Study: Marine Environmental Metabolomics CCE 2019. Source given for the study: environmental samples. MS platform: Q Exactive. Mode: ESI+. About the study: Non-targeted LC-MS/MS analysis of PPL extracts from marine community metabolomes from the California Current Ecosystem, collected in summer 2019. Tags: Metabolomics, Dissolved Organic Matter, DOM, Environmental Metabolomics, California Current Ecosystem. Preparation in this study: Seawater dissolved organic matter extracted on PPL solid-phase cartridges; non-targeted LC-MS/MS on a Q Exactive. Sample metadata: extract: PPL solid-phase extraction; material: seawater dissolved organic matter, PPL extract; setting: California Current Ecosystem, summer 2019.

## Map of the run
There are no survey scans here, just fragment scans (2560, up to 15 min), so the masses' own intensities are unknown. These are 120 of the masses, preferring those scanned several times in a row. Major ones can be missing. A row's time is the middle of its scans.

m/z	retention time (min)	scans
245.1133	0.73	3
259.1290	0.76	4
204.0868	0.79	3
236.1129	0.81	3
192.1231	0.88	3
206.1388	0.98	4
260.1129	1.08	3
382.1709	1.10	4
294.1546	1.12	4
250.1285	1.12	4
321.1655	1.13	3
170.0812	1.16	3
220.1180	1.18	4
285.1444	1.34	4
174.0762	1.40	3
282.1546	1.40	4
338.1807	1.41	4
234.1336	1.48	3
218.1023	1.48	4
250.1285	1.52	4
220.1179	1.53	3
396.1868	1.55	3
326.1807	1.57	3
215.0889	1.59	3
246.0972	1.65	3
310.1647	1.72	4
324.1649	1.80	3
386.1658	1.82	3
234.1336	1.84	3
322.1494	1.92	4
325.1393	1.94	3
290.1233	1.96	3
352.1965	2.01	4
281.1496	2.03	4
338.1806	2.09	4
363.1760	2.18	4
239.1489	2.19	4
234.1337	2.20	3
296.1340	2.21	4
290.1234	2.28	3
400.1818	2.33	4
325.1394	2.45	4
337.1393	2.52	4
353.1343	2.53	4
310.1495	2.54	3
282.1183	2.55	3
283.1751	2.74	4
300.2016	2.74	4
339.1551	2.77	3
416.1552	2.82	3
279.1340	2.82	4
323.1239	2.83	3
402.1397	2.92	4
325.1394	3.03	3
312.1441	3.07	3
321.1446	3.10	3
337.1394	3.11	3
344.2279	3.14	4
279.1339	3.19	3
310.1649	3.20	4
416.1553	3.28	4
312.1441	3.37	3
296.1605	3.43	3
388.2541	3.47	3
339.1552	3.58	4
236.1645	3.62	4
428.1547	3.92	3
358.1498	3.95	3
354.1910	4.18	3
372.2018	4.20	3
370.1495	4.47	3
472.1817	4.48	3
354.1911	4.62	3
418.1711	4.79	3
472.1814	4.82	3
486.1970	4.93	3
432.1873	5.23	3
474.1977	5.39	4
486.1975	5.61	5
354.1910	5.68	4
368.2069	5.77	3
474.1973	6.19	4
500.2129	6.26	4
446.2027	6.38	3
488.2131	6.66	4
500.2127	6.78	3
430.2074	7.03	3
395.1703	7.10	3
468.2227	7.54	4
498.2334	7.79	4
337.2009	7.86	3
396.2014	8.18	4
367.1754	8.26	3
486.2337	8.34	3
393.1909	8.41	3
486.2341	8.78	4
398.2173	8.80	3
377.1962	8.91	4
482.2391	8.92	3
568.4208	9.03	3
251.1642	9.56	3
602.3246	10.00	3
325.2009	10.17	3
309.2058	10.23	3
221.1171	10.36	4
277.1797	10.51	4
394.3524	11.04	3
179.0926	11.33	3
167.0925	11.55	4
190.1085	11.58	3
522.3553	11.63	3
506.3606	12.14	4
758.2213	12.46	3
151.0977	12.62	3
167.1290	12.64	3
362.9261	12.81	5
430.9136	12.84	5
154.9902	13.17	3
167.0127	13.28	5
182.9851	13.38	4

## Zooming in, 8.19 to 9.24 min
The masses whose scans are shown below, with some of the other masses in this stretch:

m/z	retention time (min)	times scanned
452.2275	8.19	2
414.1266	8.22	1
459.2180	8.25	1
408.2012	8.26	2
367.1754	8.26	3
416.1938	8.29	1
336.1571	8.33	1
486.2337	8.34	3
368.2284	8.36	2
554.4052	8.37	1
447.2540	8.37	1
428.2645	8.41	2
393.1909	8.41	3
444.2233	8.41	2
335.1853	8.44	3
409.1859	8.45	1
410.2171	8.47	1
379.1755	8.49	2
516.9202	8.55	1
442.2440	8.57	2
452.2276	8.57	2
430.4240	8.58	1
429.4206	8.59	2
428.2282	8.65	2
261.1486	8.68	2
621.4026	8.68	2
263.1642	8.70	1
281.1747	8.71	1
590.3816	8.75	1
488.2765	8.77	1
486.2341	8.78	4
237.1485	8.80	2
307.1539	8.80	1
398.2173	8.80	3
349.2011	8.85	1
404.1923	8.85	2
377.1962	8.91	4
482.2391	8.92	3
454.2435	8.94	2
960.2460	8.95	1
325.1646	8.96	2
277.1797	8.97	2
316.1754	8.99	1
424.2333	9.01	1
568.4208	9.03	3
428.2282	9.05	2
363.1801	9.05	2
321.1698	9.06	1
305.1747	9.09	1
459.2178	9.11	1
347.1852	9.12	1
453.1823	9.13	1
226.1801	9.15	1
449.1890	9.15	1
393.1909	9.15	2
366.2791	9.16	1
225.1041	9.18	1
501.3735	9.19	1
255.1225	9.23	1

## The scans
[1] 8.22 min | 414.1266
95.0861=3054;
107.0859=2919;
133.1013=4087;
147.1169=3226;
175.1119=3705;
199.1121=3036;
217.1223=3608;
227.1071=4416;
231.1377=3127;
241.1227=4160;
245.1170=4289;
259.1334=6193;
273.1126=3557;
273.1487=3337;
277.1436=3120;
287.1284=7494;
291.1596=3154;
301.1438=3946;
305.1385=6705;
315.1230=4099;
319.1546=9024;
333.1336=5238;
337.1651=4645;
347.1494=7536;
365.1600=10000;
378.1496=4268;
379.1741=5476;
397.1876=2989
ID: Small ions: 147.1169 C11H15+, 133.1013 C10H13+, 107.0859 C8H11+, 95.0861 C7H11+.

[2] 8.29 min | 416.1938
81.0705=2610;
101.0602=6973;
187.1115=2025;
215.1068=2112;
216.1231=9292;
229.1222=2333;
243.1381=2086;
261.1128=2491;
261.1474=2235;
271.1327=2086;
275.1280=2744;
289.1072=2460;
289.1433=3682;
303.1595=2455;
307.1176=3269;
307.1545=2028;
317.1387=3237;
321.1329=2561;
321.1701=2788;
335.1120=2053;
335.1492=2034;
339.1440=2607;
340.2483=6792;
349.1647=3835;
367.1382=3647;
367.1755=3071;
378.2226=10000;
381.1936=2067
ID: Small ions: 101.0602 C5H9O2+, 81.0705 C6H9+.

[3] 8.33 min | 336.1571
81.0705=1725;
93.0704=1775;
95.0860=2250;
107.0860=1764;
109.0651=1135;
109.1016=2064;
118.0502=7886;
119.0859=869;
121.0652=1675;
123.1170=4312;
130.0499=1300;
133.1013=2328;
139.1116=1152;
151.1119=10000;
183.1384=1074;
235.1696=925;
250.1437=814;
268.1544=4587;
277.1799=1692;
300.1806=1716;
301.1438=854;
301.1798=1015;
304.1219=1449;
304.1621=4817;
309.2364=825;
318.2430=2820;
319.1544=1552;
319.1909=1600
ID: Neutral losses: HCl to 300.1806. Small ions: 133.1013 C10H13+, 130.0499 C5H8NO3+, 123.1170 C9H15+, 121.0652 C8H9O+, 119.0859 C9H11+, 118.0502 C4H8NO3+, 109.1016 C8H13+, 109.0651 C7H9O+, 107.0860 C8H11+, 95.0860 C7H11+, 93.0704 C7H9+, 81.0705 C6H9+.

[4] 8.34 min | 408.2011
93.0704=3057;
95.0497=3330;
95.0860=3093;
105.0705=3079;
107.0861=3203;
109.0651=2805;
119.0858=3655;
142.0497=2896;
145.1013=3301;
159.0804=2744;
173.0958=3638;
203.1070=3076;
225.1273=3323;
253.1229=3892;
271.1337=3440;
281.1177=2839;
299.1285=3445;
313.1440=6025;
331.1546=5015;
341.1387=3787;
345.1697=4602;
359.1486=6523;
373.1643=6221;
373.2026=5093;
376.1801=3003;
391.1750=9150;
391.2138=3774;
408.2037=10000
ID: Tentative composition C21H30NO7+.
Fragment ions: m/z 93.0704 C7H9+; m/z 95.0497 C6H7O+; m/z 95.0860 C7H11+; m/z 105.0705 C8H9+; m/z 107.0861 C8H11+; m/z 109.0651 C7H9O+; m/z 119.0858 C9H11+; m/z 145.1013 C11H13+; m/z 159.0804 C11H11O+; m/z 173.0958 C12H13O+; m/z 203.1070 C13H15O2+; m/z 225.1273 C16H17O+ (C5H13NO6 lost); m/z 271.1337 C17H19O3+ (C4H11NO4 lost); m/z 281.1177 C18H17O3+; m/z 299.1285 C18H19O4+; m/z 313.1440 C19H21O4+; m/z 331.1546 C19H23O5+ (C2H7NO2 lost); m/z 341.1387 C20H21O5+; m/z 345.1697 C20H25O5+ (CH5NO2 lost); m/z 359.1486 C20H23O6+; m/z 373.1643 C21H25O6+ (H2O + NH3 lost); m/z 391.1750 C21H27O7+ (NH3 lost); m/z 408.2037 C21H30NO7+ precursor

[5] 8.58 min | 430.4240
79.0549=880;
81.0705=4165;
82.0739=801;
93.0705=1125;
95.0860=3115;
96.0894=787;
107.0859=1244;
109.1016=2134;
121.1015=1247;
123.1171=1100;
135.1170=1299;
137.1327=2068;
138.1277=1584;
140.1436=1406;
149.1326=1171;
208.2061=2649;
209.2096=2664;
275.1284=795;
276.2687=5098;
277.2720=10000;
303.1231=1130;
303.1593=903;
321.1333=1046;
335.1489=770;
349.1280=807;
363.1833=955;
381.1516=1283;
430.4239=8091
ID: Ion C29H53N2+, likely [M+H]+ of C29H52N2; structure open. The selected precursor is its M+1 isotope peak.

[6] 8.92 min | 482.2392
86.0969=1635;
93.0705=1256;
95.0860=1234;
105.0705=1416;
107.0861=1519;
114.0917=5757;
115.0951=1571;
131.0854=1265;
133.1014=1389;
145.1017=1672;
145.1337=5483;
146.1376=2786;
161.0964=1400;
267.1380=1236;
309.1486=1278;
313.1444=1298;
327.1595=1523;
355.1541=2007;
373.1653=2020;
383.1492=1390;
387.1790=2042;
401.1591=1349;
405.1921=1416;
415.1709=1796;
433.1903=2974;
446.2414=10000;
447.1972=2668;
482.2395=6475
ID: Ion formula C24H36NO9+; adduct and structure open.
Fragment ions: m/z 93.0705 C7H9+; m/z 95.0860 C7H11+; m/z 105.0705 C8H9+; m/z 107.0861 C8H11+; m/z 131.0854 C10H11+; m/z 133.1014 C10H13+; m/z 145.1017 C11H13+; m/z 161.0964 C11H13O+; m/z 355.1541 C21H23O5+; m/z 373.1653 C21H25O6+; m/z 383.1492 C22H23O6+; m/z 401.1591 C22H25O7+; m/z 405.1921 C22H29O7+ (C2H7NO2 lost); m/z 482.2395 C24H36NO9+ precursor

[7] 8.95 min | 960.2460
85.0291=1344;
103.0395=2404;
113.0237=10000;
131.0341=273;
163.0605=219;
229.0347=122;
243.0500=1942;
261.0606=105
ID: Tentative composition C36H50NO29+.
Fragment ions: m/z 85.0291 C4H5O2+; m/z 103.0395 C4H7O3+; m/z 113.0237 C5H5O3+; m/z 243.0500 C10H11O7+

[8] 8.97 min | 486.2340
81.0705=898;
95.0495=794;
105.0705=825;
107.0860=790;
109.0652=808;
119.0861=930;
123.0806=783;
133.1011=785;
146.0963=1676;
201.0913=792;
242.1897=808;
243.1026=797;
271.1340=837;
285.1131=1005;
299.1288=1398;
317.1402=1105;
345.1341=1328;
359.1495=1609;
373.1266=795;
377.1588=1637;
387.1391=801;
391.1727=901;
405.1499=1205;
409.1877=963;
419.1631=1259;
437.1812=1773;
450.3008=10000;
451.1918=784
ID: Ion formula C23H36NO10+; adduct and structure open. A better scan would help confirm this.

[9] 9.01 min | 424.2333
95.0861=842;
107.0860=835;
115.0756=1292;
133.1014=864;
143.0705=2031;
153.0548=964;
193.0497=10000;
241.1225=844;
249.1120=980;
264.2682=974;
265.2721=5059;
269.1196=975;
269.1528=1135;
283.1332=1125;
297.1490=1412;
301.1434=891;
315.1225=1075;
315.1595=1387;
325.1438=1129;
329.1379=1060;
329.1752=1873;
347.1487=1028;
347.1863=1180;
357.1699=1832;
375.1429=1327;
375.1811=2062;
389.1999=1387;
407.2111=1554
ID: Ion C22H34NO7+, likely [M+NH4]+ of C22H30O7; structure open.
Fragment ions: m/z 95.0861 C7H11+; m/z 107.0860 C8H11+; m/z 115.0756 C6H11O2+; m/z 133.1014 C10H13+; m/z 143.0705 C7H11O3+; m/z 153.0548 C8H9O3+; m/z 193.0497 C10H9O4+; m/z 249.1120 C14H17O4+ (C8H17NO3 lost); m/z 297.1490 C19H21O3+; m/z 315.1595 C19H23O4+; m/z 325.1438 C20H21O4+; m/z 329.1752 C20H25O4+; m/z 347.1487 C19H23O6+; m/z 347.1863 C20H27O5+ (C2H7NO2 lost); m/z 357.1699 C21H25O5+; m/z 375.1811 C21H27O6+

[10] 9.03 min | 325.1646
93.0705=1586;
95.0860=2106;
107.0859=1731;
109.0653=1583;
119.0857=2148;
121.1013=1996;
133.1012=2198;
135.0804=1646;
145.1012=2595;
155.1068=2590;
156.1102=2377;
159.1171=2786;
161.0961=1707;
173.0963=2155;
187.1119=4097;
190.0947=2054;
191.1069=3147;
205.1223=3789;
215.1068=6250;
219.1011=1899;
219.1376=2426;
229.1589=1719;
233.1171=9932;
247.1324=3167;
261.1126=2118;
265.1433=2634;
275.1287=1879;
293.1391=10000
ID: Ion C17H25O6+, likely [M+H]+ of C17H24O6; structure open.
Fragment ions: m/z 93.0705 C7H9+; m/z 95.0860 C7H11+; m/z 107.0859 C8H11+; m/z 109.0653 C7H9O+; m/z 119.0857 C9H11+; m/z 121.1013 C9H13+; m/z 133.1012 C10H13+ (C7H12O6 lost); m/z 135.0804 C9H11O+ (C8H14O5 lost); m/z 145.1012 C11H13+ (C6H12O6 lost); m/z 155.1068 C9H15O2+ (C8H10O4 lost); m/z 159.1171 C12H15+ (C5H10O6 lost); m/z 161.0961 C11H13O+ (C6H12O5 lost); m/z 173.0963 C12H13O+ (C5H12O5 lost); m/z 187.1119 C13H15O+ (C4H10O5 lost); m/z 191.1069 C12H15O2+ (C5H10O4 lost); m/z 205.1223 C13H17O2+ (C4H8O4 lost); m/z 215.1068 C14H15O2+; m/z 229.1589 C16H21O+ (CH4O5 lost); m/z 233.1171 C14H17O3+ (C3H8O3 lost); m/z 261.1126 C15H17O4+; m/z 265.1433 C15H21O4+ (C2H4O2 lost); m/z 275.1287 C16H19O4+; m/z 293.1391 C16H21O5+ (CH4O lost)

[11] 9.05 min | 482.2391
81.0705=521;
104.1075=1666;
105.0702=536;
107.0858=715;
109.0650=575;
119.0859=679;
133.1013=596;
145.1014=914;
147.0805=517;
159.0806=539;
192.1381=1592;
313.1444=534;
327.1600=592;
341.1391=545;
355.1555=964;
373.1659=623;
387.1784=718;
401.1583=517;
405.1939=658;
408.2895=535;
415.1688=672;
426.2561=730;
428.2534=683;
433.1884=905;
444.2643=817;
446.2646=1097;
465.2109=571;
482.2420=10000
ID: Ion formula C24H36NO9+; adduct and structure open. A better scan would help confirm this.
Fragment ions: m/z 81.0705 C6H9+; m/z 105.0702 C8H9+; m/z 107.0858 C8H11+; m/z 109.0650 C7H9O+; m/z 119.0859 C9H11+; m/z 133.1013 C10H13+; m/z 145.1014 C11H13+; m/z 147.0805 C10H11O+; m/z 159.0806 C11H11O+; m/z 192.1381 C12H18NO+; m/z 355.1555 C21H23O5+; m/z 373.1659 C21H25O6+; m/z 433.1884 C23H29O8+; m/z 482.2420 C24H36NO9+ precursor

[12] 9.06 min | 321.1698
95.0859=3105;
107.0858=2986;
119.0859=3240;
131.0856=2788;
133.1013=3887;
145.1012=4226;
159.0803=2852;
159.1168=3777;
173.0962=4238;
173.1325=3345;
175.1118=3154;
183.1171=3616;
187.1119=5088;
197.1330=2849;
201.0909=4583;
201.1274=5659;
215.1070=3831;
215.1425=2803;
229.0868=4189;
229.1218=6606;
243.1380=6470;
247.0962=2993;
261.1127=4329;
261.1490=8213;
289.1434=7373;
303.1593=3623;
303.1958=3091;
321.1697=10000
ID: Ion C18H25O5+, likely [M+H]+ of C18H24O5; structure open.
Fragment ions: m/z 95.0859 C7H11+; m/z 107.0858 C8H11+; m/z 119.0859 C9H11+; m/z 131.0856 C10H11+ (C8H14O5 lost); m/z 133.1013 C10H13+ (C8H12O5 lost); m/z 145.1012 C11H13+ (C7H12O5 lost); m/z 159.0803 C11H11O+ (C7H14O4 lost); m/z 159.1168 C12H15+ (C6H10O5 lost); m/z 173.0962 C12H13O+ (C6H12O4 lost); m/z 173.1325 C13H17+ (C5H8O5 lost); m/z 175.1118 C12H15O+ (C6H10O4 lost); m/z 183.1171 C14H15+ (C4H10O5 lost); m/z 187.1119 C13H15O+ (C5H10O4 lost); m/z 197.1330 C15H17+ (C3H8O5 lost); m/z 201.0909 C13H13O2+ (C5H12O3 lost); m/z 201.1274 C14H17O+ (C4H8O4 lost); m/z 215.1070 C14H15O2+ (C4H10O3 lost); m/z 243.1380 C16H19O2+ (C2H6O3 lost); m/z 247.0962 C14H15O4+ (C4H10O lost); m/z 261.1127 C15H17O4+ (C3H8O lost); m/z 261.1490 C16H21O3+ (C2H4O2 lost); m/z 289.1434 C17H21O4+ (CH4O lost); m/z 303.1593 C18H23O4+ (H2O lost); m/z 321.1697 C18H25O5+ precursor

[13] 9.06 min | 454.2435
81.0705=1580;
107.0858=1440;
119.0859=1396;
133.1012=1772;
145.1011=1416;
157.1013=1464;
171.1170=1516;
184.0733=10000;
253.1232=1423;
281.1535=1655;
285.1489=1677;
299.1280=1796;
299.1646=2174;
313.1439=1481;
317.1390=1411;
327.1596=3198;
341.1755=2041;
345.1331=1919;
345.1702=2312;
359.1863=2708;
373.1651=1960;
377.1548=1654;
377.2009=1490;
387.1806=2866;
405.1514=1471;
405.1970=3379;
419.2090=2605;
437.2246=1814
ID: Neutral losses: H2O + NH3 to 419.2090. Small ions: 171.1170 C13H15+, 157.1013 C12H13+, 145.1011 C11H13+, 133.1012 C10H13+, 119.0859 C9H11+, 107.0858 C8H11+, 81.0705 C6H9+.

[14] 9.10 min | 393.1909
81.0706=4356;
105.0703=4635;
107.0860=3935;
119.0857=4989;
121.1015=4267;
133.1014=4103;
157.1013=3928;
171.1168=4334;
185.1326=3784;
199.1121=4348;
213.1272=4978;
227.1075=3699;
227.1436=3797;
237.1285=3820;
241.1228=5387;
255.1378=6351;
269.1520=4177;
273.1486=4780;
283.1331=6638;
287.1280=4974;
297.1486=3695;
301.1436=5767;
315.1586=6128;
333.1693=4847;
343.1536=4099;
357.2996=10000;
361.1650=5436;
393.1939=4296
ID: Ion C21H29O7+, likely [M+H]+ of C21H28O7; structure open.
Fragment ions: m/z 81.0706 C6H9+; m/z 105.0703 C8H9+; m/z 107.0860 C8H11+; m/z 119.0857 C9H11+; m/z 121.1015 C9H13+; m/z 133.1014 C10H13+; m/z 157.1013 C12H13+; m/z 171.1168 C13H15+; m/z 185.1326 C14H17+; m/z 199.1121 C14H15O+ (C7H14O6 lost); m/z 213.1272 C15H17O+ (C6H12O6 lost); m/z 227.1075 C15H15O2+ (C6H14O5 lost); m/z 227.1436 C16H19O+ (C5H10O6 lost); m/z 241.1228 C16H17O2+ (C5H12O5 lost); m/z 255.1378 C17H19O2+ (C4H10O5 lost); m/z 273.1486 C17H21O3+ (C4H8O4 lost); m/z 283.1331 C18H19O3+; m/z 287.1280 C17H19O4+ (C4H10O3 lost); m/z 297.1486 C19H21O3+; m/z 301.1436 C18H21O4+ (C3H8O3 lost); m/z 333.1693 C19H25O5+ (C2H4O2 lost); m/z 343.1536 C20H23O5+; m/z 361.1650 C20H25O6+ (CH4O lost); m/z 393.1939 C21H29O7+ precursor

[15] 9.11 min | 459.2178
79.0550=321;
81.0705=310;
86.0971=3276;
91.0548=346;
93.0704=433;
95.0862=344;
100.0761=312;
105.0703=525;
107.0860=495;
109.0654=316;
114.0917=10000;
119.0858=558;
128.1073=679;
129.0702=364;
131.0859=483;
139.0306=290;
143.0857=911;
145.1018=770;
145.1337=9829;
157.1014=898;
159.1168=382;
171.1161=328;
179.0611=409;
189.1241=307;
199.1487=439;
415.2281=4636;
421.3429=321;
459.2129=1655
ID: Tentative composition C23H37Cl2N2O3+.
Fragment ions: m/z 86.0971 C5H12N+; m/z 93.0704 C7H9+; m/z 105.0703 C8H9+; m/z 107.0860 C8H11+; m/z 114.0917 C6H12NO+; m/z 119.0858 C9H11+; m/z 128.1073 C7H14NO+; m/z 131.0859 C10H11+; m/z 143.0857 C11H11+; m/z 145.1018 C11H13+; m/z 145.1337 C7H17N2O+; m/z 157.1014 C12H13+; m/z 199.1487 C15H19+; m/z 415.2281 C22H37Cl2N2O+ (CO2 lost)

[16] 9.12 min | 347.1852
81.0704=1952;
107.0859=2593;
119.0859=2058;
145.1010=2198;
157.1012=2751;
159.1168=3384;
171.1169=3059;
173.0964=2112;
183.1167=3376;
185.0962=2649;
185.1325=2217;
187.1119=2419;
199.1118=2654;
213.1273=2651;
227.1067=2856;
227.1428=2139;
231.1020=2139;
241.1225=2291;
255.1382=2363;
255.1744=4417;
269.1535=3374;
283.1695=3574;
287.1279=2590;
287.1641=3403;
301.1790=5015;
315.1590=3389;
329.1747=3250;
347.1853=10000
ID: Ion C20H27O5+, likely [M+H]+ of C20H26O5; structure open.
Fragment ions: m/z 81.0704 C6H9+; m/z 107.0859 C8H11+; m/z 119.0859 C9H11+; m/z 145.1010 C11H13+; m/z 157.1012 C12H13+ (C8H14O5 lost); m/z 159.1168 C12H15+ (C8H12O5 lost); m/z 171.1169 C13H15+ (C7H12O5 lost); m/z 173.0964 C12H13O+ (C8H14O4 lost); m/z 183.1167 C14H15+ (C6H12O5 lost); m/z 185.0962 C13H13O+ (C7H14O4 lost); m/z 185.1325 C14H17+ (C6H10O5 lost); m/z 187.1119 C13H15O+ (C7H12O4 lost); m/z 199.1118 C14H15O+ (C6H12O4 lost); m/z 213.1273 C15H17O+ (C5H10O4 lost); m/z 227.1067 C15H15O2+ (C5H12O3 lost); m/z 227.1428 C16H19O+ (C4H8O4 lost); m/z 231.1020 C14H15O3+ (C6H12O2 lost); m/z 241.1225 C16H17O2+ (C4H10O3 lost); m/z 255.1382 C17H19O2+ (C3H8O3 lost); m/z 255.1744 C18H23O+ (C2H4O4 lost); m/z 269.1535 C18H21O2+ (C2H6O3 lost); m/z 283.1695 C19H23O2+ (CH2O2 + H2O lost); m/z 287.1279 C17H19O4+ (C3H8O lost); m/z 287.1641 C18H23O3+ (C2H4O2 lost); m/z 315.1590 C19H23O4+ (CH4O lost); m/z 329.1747 C20H25O4+ (H2O lost); m/z 347.1853 C20H27O5+ precursor

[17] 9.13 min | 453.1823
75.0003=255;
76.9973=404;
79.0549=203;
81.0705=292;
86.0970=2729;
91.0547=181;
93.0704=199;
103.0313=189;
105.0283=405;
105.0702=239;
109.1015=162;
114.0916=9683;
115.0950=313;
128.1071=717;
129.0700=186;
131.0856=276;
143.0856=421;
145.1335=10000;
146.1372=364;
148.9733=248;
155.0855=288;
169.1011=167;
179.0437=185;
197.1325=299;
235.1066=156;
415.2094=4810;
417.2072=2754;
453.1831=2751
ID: Neutral losses: HCl to 417.2072. Small ions: 128.1071 C7H14NO+, 114.0916 C6H12NO+, 86.0970 C5H12N+. Possible markers: 86.0970 (leucine or isoleucine immonium).

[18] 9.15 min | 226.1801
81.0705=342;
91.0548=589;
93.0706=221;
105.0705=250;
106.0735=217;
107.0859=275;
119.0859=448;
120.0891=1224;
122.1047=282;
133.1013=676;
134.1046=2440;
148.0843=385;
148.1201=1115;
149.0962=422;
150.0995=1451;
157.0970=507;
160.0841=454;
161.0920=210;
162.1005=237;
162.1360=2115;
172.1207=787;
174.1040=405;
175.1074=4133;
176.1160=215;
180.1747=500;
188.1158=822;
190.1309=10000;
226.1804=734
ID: Ion formula C13H24NO2+; adduct and structure open. A better scan would help confirm this. Some main peaks are unassigned, so the spectrum may be mixed.

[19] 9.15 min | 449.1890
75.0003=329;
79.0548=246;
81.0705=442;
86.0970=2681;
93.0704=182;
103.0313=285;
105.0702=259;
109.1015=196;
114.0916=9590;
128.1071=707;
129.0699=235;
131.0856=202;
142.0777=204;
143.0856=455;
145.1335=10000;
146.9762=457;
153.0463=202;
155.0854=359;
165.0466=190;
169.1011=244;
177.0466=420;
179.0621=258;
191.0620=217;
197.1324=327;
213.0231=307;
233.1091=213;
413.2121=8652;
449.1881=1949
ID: Small ions: 128.1071 C7H14NO+, 114.0916 C6H12NO+, 86.0970 C5H12N+. Possible markers: 86.0970 (leucine or isoleucine immonium).

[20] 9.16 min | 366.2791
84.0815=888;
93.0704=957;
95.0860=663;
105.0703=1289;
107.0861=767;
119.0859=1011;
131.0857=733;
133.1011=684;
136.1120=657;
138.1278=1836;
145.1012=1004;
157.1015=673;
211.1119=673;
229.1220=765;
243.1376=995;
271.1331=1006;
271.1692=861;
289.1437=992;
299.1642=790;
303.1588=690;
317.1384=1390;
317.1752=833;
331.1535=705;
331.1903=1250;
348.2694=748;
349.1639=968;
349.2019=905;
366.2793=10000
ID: Tentative composition C25H36NO+.
Fragment ions: m/z 84.0815 C5H10N+; m/z 93.0704 C7H9+; m/z 95.0860 C7H11+; m/z 105.0703 C8H9+; m/z 107.0861 C8H11+; m/z 119.0859 C9H11+; m/z 131.0857 C10H11+; m/z 133.1011 C10H13+; m/z 136.1120 C9H14N+; m/z 138.1278 C9H16N+; m/z 145.1012 C11H13+; m/z 157.1015 C12H13+; m/z 211.1119 C15H15O+ (C10H21N lost); m/z 348.2694 C25H34N+ (H2O lost); m/z 366.2793 C25H36NO+ precursor

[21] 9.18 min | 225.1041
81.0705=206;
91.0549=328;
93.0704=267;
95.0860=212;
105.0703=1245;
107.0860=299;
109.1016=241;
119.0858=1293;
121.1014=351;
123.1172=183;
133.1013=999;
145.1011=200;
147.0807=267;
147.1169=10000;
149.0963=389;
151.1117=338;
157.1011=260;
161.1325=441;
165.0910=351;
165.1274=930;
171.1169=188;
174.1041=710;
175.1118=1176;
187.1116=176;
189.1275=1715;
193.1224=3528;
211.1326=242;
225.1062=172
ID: Tentative composition C13H18ClO+.
Fragment ions: m/z 105.0703 C8H9+ (C5H9ClO lost); m/z 119.0858 C9H11+ (C4H7ClO lost); m/z 133.1013 C10H13+ (C3H5ClO lost); m/z 147.1169 C11H15+ (C2H3ClO lost); m/z 161.1325 C12H17+ (CHClO lost); m/z 165.1274 C11H17O+ (C2HCl lost); m/z 175.1118 C12H15O+ (CH3Cl lost); m/z 189.1275 C13H17O+ (HCl lost); m/z 225.1062 C13H18ClO+ precursor

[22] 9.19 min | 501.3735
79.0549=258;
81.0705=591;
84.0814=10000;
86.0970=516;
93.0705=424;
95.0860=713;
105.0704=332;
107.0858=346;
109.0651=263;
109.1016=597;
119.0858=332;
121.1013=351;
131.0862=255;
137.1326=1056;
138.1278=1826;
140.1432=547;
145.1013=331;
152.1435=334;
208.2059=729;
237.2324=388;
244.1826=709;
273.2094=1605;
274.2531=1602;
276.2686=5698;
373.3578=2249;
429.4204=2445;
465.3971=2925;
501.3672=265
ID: Neutral losses: HCl to 465.3971. Small ions: 140.1432 C9H18N+, 138.1278 C9H16N+, 137.1326 C10H17+, 109.1016 C8H13+, 95.0860 C7H11+, 86.0970 C5H12N+, 84.0814 C5H10N+, 81.0705 C6H9+. Possible markers: 84.0814 (lysine or pipecolate immonium).

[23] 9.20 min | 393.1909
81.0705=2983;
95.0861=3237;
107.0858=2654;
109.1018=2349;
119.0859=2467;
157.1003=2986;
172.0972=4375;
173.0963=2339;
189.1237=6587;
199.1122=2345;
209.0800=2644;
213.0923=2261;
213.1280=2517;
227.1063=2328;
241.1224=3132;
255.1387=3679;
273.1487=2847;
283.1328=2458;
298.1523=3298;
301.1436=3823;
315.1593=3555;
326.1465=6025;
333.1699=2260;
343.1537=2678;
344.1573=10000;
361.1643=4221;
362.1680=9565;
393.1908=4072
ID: Ion C21H29O7+, likely [M+H]+ of C21H28O7; structure open.
Fragment ions: m/z 81.0705 C6H9+; m/z 95.0861 C7H11+; m/z 107.0858 C8H11+; m/z 109.1018 C8H13+; m/z 119.0859 C9H11+; m/z 173.0963 C12H13O+; m/z 199.1122 C14H15O+ (C7H14O6 lost); m/z 213.0923 C14H13O2+ (C7H16O5 lost); m/z 213.1280 C15H17O+ (C6H12O6 lost); m/z 241.1224 C16H17O2+ (C5H12O5 lost); m/z 255.1387 C17H19O2+ (C4H10O5 lost); m/z 273.1487 C17H21O3+ (C4H8O4 lost); m/z 283.1328 C18H19O3+; m/z 301.1436 C18H21O4+ (C3H8O3 lost); m/z 315.1593 C19H23O4+ (C2H6O3 lost); m/z 333.1699 C19H25O5+ (C2H4O2 lost); m/z 343.1537 C20H23O5+; m/z 361.1643 C20H25O6+ (CH4O lost); m/z 393.1908 C21H29O7+ precursor

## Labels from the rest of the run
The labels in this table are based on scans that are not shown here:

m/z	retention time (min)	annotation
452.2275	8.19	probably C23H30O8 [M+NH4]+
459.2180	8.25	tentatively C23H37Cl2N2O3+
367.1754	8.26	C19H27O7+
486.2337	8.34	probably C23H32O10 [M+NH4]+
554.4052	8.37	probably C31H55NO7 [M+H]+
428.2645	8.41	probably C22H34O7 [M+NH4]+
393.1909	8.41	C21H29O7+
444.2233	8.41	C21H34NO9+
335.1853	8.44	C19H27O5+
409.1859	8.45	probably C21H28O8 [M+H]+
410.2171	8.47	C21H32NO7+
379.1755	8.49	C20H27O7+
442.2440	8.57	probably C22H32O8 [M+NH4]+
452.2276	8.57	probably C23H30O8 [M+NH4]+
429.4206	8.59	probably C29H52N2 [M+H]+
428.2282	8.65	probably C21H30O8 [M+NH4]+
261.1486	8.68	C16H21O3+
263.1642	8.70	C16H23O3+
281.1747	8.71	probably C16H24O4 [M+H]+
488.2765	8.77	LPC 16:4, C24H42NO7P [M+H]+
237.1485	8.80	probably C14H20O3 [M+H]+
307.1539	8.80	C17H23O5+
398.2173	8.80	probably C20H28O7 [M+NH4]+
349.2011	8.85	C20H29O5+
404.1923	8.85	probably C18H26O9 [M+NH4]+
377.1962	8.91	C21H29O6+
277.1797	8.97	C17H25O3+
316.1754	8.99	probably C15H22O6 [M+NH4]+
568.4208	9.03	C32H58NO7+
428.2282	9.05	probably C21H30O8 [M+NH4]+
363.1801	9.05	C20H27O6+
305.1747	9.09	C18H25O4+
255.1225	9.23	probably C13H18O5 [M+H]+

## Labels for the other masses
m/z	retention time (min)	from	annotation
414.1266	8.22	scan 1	unknown
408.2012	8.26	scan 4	tentatively C21H30NO7+
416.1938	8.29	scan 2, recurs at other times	unknown (perhaps background, or a peak's tail)
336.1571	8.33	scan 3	unknown
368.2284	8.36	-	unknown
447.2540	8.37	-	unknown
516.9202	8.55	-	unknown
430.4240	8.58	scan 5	perhaps an isotope peak of C29H53N2+
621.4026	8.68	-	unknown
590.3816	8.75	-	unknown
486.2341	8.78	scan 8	probably C23H36NO10+
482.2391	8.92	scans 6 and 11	C24H36NO9+
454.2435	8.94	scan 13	unknown
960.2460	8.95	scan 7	tentatively C36H50NO29+
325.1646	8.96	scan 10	probably C17H24O6 [M+H]+
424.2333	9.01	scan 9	probably C22H30O7 [M+NH4]+
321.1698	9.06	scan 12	probably C18H24O5 [M+H]+
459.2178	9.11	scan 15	tentatively C23H37Cl2N2O3+
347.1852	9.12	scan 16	probably C20H26O5 [M+H]+
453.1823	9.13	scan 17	unknown
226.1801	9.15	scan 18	probably C13H24NO2+ (the spectrum may be mixed)
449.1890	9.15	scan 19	unknown
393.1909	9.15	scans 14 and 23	probably C21H28O7 [M+H]+
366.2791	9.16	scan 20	tentatively C25H36NO+
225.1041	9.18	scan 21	tentatively C13H18ClO+
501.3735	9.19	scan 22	unknown